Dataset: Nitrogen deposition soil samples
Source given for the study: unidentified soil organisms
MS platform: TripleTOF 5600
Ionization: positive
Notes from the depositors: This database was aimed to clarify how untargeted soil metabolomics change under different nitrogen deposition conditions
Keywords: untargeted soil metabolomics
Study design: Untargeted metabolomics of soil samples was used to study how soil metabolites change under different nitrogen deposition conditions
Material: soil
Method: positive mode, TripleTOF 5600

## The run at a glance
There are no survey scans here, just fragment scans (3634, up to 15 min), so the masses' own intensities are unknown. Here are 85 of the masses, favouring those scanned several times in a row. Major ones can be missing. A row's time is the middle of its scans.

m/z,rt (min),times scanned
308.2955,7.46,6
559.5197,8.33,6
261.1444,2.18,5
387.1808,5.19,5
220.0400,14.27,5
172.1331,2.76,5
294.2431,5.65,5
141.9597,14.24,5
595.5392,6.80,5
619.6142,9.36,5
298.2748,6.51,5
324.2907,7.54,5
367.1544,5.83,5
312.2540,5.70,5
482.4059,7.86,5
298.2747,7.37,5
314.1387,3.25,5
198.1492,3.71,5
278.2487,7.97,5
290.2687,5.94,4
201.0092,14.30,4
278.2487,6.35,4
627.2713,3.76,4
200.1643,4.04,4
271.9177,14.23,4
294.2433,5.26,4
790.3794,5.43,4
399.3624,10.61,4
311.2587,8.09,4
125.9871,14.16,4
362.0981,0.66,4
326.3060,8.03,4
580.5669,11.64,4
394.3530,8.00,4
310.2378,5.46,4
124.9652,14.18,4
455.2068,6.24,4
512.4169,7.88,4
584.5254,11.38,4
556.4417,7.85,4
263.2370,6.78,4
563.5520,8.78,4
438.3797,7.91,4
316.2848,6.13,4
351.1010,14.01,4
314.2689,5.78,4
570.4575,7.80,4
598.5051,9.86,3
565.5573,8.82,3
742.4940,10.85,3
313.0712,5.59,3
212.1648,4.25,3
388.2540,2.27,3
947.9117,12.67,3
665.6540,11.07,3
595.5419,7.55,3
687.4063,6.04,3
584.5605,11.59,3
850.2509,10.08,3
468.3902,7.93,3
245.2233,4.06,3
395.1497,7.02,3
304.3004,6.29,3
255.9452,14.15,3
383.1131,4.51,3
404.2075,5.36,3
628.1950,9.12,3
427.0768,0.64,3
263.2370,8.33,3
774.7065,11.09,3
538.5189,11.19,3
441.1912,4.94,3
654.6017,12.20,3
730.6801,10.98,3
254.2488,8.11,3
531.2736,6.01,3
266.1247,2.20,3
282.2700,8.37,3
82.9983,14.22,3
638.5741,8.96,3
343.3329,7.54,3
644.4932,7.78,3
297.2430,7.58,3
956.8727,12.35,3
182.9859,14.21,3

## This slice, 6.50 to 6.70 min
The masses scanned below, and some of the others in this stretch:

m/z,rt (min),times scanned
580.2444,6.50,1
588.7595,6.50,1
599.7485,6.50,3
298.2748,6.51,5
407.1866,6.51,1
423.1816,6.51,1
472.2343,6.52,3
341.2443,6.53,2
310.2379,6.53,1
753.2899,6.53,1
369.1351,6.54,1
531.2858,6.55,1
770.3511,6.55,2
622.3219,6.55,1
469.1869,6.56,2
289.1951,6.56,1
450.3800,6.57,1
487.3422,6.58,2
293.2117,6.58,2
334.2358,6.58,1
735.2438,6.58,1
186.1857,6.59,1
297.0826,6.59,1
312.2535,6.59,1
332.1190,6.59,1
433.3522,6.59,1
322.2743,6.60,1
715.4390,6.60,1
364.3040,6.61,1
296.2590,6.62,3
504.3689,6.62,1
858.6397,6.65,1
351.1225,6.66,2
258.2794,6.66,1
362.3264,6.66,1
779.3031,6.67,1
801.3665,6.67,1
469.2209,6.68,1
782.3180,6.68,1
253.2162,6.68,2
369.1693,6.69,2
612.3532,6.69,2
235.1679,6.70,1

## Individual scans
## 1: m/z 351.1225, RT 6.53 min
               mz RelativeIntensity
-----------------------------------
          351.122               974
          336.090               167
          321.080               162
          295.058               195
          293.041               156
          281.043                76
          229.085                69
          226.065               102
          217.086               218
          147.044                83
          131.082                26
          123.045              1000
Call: Ion formula probably C21H19O5+. (p = 0.51).
Fragment ions:
  123.045 C7H7O2+
  147.044 C9H7O2+
  217.086 C13H13O3+
  229.085 C14H13O3+
  281.043 C16H9O5+
  295.058 C17H11O5+
  351.122 C21H19O5+ (precursor)

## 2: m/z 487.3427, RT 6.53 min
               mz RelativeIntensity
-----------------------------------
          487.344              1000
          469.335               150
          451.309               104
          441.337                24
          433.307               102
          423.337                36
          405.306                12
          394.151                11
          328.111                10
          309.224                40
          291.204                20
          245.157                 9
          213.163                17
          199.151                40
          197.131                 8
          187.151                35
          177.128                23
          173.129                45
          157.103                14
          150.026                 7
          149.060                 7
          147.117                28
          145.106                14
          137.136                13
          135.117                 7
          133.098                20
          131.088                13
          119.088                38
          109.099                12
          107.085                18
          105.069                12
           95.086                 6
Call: The ion is C30H47O5+.

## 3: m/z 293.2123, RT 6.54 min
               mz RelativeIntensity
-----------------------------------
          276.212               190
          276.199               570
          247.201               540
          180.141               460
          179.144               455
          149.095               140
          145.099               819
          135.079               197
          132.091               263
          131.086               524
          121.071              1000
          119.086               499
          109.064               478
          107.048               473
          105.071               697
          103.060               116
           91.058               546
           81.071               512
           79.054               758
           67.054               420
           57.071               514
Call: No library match. No formula scored well. Small ions: 131.086 C10H11+, 105.071 C8H9+, 81.071 C6H9+, 67.054 C5H7+, 57.071 C4H9+.

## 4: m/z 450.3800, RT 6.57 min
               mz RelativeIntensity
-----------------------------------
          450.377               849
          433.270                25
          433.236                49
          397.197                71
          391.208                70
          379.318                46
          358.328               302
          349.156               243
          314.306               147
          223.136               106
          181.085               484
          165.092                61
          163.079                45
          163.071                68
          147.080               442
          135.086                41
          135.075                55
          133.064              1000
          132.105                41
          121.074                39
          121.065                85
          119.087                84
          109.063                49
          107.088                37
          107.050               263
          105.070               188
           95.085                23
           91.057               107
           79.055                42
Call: Ion formula probably C24H52NO6+. Another ion of the same compound would help confirm this. (p = 0.63).
Fragment ions:
  79.055 C6H7+
  105.070 C8H9+
  107.050 C7H7O+
  119.087 C9H11+
  121.065 C8H9O+
  133.064 C9H9O+
  147.080 C10H11O+
  165.092 C10H13O2+
  181.085 C10H13O3+
  314.306 C19H40NO2+
  379.318 C24H43O3+
  450.377 C24H52NO6+ (precursor)

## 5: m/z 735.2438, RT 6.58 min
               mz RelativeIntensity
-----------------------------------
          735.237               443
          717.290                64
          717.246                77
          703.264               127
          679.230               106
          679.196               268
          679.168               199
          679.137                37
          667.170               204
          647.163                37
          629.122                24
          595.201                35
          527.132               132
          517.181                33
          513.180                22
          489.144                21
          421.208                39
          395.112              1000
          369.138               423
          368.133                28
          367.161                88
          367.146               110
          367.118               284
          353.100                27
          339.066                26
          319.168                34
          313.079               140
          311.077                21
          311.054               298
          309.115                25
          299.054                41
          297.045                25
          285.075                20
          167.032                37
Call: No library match. Candidate ion formulas, none certain: C30H43N2O19+, score 0.09.

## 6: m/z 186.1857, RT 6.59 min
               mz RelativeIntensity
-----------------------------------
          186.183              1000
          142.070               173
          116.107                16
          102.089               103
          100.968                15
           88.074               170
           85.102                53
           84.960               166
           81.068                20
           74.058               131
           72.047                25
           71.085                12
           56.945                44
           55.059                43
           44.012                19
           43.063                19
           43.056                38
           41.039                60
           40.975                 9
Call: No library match. No formula scored well. Small ions: 88.074 C4H10NO+, 85.102 C6H13+, 71.085 C5H11+, 41.039 C3H5+.

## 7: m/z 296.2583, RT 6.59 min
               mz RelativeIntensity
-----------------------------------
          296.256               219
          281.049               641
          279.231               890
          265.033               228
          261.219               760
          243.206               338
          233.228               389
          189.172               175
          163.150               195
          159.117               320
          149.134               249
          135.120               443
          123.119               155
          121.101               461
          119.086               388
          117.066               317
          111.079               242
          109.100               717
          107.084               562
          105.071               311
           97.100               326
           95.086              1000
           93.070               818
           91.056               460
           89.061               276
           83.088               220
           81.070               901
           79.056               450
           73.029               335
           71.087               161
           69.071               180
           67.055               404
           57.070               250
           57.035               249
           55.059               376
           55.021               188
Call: Ion formula probably C18H34NO2+. (p = 0.77).
Fragment ions:
  57.035 C3H5O+
  57.070 C4H9+
  67.055 C5H7+
  69.071 C5H9+
  71.087 C5H11+
  73.029 C3H5O2+
  79.056 C6H7+
  81.070 C6H9+
  91.056 C7H7+
  93.070 C7H9+
  95.086 C7H11+
  97.100 C7H13+
  105.071 C8H9+
  107.084 C8H11+
  109.100 C8H13+
  111.079 C7H11O+
  119.086 C9H11+
  121.101 C9H13+
  149.134 C11H17+
  159.117 C12H15+
  163.150 C12H19+
  233.228 C17H29+
  279.231 C18H31O2+
  296.256 C18H34NO2+ (precursor)

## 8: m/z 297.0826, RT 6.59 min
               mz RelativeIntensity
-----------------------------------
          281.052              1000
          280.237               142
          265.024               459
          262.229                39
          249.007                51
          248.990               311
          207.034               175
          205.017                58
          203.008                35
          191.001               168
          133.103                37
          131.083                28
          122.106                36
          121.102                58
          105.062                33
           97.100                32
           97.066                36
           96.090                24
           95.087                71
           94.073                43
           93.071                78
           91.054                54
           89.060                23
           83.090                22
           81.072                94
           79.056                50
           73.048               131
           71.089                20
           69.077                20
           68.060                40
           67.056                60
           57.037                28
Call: Likely siloxane background ion. (p = 0.95)

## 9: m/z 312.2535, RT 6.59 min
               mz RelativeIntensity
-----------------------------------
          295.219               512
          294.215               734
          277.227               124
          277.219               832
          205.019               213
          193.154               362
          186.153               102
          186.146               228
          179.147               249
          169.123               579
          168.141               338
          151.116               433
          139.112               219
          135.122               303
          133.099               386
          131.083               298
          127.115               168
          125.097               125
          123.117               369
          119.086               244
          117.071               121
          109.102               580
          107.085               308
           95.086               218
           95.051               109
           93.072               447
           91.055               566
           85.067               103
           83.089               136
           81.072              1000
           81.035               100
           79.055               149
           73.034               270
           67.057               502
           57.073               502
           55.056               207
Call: Ion formula probably C18H34NO3+. Some main peaks are unassigned, so the spectrum may be mixed.

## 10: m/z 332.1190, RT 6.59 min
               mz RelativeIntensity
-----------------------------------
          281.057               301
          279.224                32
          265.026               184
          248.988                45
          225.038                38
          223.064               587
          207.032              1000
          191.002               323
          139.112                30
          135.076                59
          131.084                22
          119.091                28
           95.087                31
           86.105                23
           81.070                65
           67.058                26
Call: Likely siloxane background ion. (p = 0.95)

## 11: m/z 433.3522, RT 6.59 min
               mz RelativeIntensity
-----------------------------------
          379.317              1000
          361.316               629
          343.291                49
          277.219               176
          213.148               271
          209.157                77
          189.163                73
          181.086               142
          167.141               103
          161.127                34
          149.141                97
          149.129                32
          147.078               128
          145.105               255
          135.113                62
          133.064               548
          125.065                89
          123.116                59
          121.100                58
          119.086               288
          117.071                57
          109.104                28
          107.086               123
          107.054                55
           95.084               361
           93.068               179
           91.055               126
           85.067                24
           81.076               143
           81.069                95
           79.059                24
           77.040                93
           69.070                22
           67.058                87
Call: Ion formula probably C24H49O6+. This scan alone may not settle the call.

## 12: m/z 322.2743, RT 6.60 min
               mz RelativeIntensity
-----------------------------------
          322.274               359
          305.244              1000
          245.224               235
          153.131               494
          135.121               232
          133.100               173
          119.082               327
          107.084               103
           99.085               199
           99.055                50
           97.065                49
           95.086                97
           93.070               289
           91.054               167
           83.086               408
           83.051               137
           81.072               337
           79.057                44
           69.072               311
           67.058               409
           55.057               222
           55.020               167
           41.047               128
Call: The ion is C20H36NO2+.

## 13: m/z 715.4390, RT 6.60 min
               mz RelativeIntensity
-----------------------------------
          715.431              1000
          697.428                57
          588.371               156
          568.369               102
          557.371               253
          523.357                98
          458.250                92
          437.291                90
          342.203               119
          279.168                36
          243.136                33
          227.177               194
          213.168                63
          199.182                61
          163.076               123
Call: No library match. Candidate ion formulas, none certain: C36H63N2O12+, score 0.25. Precursor loses H2O to 697.428.

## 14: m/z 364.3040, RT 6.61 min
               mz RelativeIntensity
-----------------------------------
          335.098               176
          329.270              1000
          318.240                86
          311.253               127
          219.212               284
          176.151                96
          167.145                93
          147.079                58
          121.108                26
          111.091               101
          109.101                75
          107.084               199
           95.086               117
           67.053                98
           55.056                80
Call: A weak lead: MG 16:0;O, C19H38O5, [M+NH4]+. This scan alone may not settle the call. (p = 0.56).
Fragment ions:
  67.053 C5H7+
  95.086 C7H11+
  109.101 C8H13+
  147.079 C10H11O+
  167.145 C11H19O+
  219.212 C16H27+
  329.270 C19H37O4+

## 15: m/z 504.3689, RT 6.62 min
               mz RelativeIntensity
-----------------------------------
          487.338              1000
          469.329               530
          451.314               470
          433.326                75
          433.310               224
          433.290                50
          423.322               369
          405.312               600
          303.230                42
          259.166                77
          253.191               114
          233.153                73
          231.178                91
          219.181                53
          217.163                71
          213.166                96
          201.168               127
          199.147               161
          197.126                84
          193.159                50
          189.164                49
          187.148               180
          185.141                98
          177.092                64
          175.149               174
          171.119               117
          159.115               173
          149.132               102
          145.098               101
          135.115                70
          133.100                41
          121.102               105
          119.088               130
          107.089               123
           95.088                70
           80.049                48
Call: Ion formula probably C30H50NO5+. (p = 0.88).
Fragment ions:
  121.102 C9H13+
  133.100 C10H13+
  149.132 C11H17+
  175.149 C13H19+
  177.092 C11H13O2+
  187.148 C14H19+
  189.164 C14H21+
  193.159 C13H21O+
  199.147 C15H19+
  213.166 C16H21+
  233.153 C15H21O2+
  303.230 C20H31O2+
  405.312 C29H41O+
  433.310 C30H41O2+
  469.329 C30H45O4+
  487.338 C30H47O5+

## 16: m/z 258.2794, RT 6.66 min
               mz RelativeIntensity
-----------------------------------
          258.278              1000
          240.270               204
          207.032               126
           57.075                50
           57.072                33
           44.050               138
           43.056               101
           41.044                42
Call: Ion formula probably C16H36NO+. (p = 0.89).
Fragment ions:
  43.056 C3H7+
  44.050 C2H6N+
  240.270 C16H34N+
  258.278 C16H36NO+ (precursor)

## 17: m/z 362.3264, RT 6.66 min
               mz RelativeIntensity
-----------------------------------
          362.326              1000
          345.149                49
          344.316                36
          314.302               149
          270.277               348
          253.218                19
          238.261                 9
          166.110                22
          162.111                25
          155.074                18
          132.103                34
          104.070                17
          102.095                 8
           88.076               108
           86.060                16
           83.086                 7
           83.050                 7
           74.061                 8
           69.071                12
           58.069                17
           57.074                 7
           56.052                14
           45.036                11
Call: The ion is C20H44NO4+. This scan alone may not settle the call.

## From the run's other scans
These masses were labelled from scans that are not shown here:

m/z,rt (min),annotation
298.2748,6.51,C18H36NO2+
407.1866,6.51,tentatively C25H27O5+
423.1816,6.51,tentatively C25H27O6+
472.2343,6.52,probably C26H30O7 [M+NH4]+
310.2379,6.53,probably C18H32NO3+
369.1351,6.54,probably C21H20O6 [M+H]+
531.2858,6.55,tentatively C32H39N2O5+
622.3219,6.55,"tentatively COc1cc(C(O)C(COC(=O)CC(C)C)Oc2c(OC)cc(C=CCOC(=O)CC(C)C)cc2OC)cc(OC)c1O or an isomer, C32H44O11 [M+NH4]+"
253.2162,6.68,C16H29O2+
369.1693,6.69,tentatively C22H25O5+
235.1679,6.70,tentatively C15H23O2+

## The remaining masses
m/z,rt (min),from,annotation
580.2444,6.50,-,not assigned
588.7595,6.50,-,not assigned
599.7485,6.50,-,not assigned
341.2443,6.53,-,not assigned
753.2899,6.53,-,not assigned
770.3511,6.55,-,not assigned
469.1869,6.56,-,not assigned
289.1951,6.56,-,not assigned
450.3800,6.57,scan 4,tentatively C24H52NO6+
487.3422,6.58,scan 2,probably C30H47O5+
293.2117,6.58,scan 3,not assigned
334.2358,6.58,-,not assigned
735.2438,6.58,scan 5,not assigned
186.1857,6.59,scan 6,not assigned
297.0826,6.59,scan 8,probably a siloxane background ion
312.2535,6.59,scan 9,tentatively C18H34NO3+ (the spectrum may be mixed)
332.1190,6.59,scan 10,probably a siloxane background ion
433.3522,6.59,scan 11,tentatively C24H49O6+
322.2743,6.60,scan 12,probably C20H36NO2+
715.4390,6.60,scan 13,not assigned
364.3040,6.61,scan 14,"tentatively MG 16:0;O, C19H38O5 [M+NH4]+"
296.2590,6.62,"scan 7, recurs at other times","tentatively C18H34NO2+ (perhaps background, or a peak's tail)"
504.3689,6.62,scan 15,tentatively C30H50NO5+
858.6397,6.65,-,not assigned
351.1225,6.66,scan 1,tentatively C21H19O5+
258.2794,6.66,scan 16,tentatively C16H36NO+
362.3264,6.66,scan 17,probably C20H44NO4+
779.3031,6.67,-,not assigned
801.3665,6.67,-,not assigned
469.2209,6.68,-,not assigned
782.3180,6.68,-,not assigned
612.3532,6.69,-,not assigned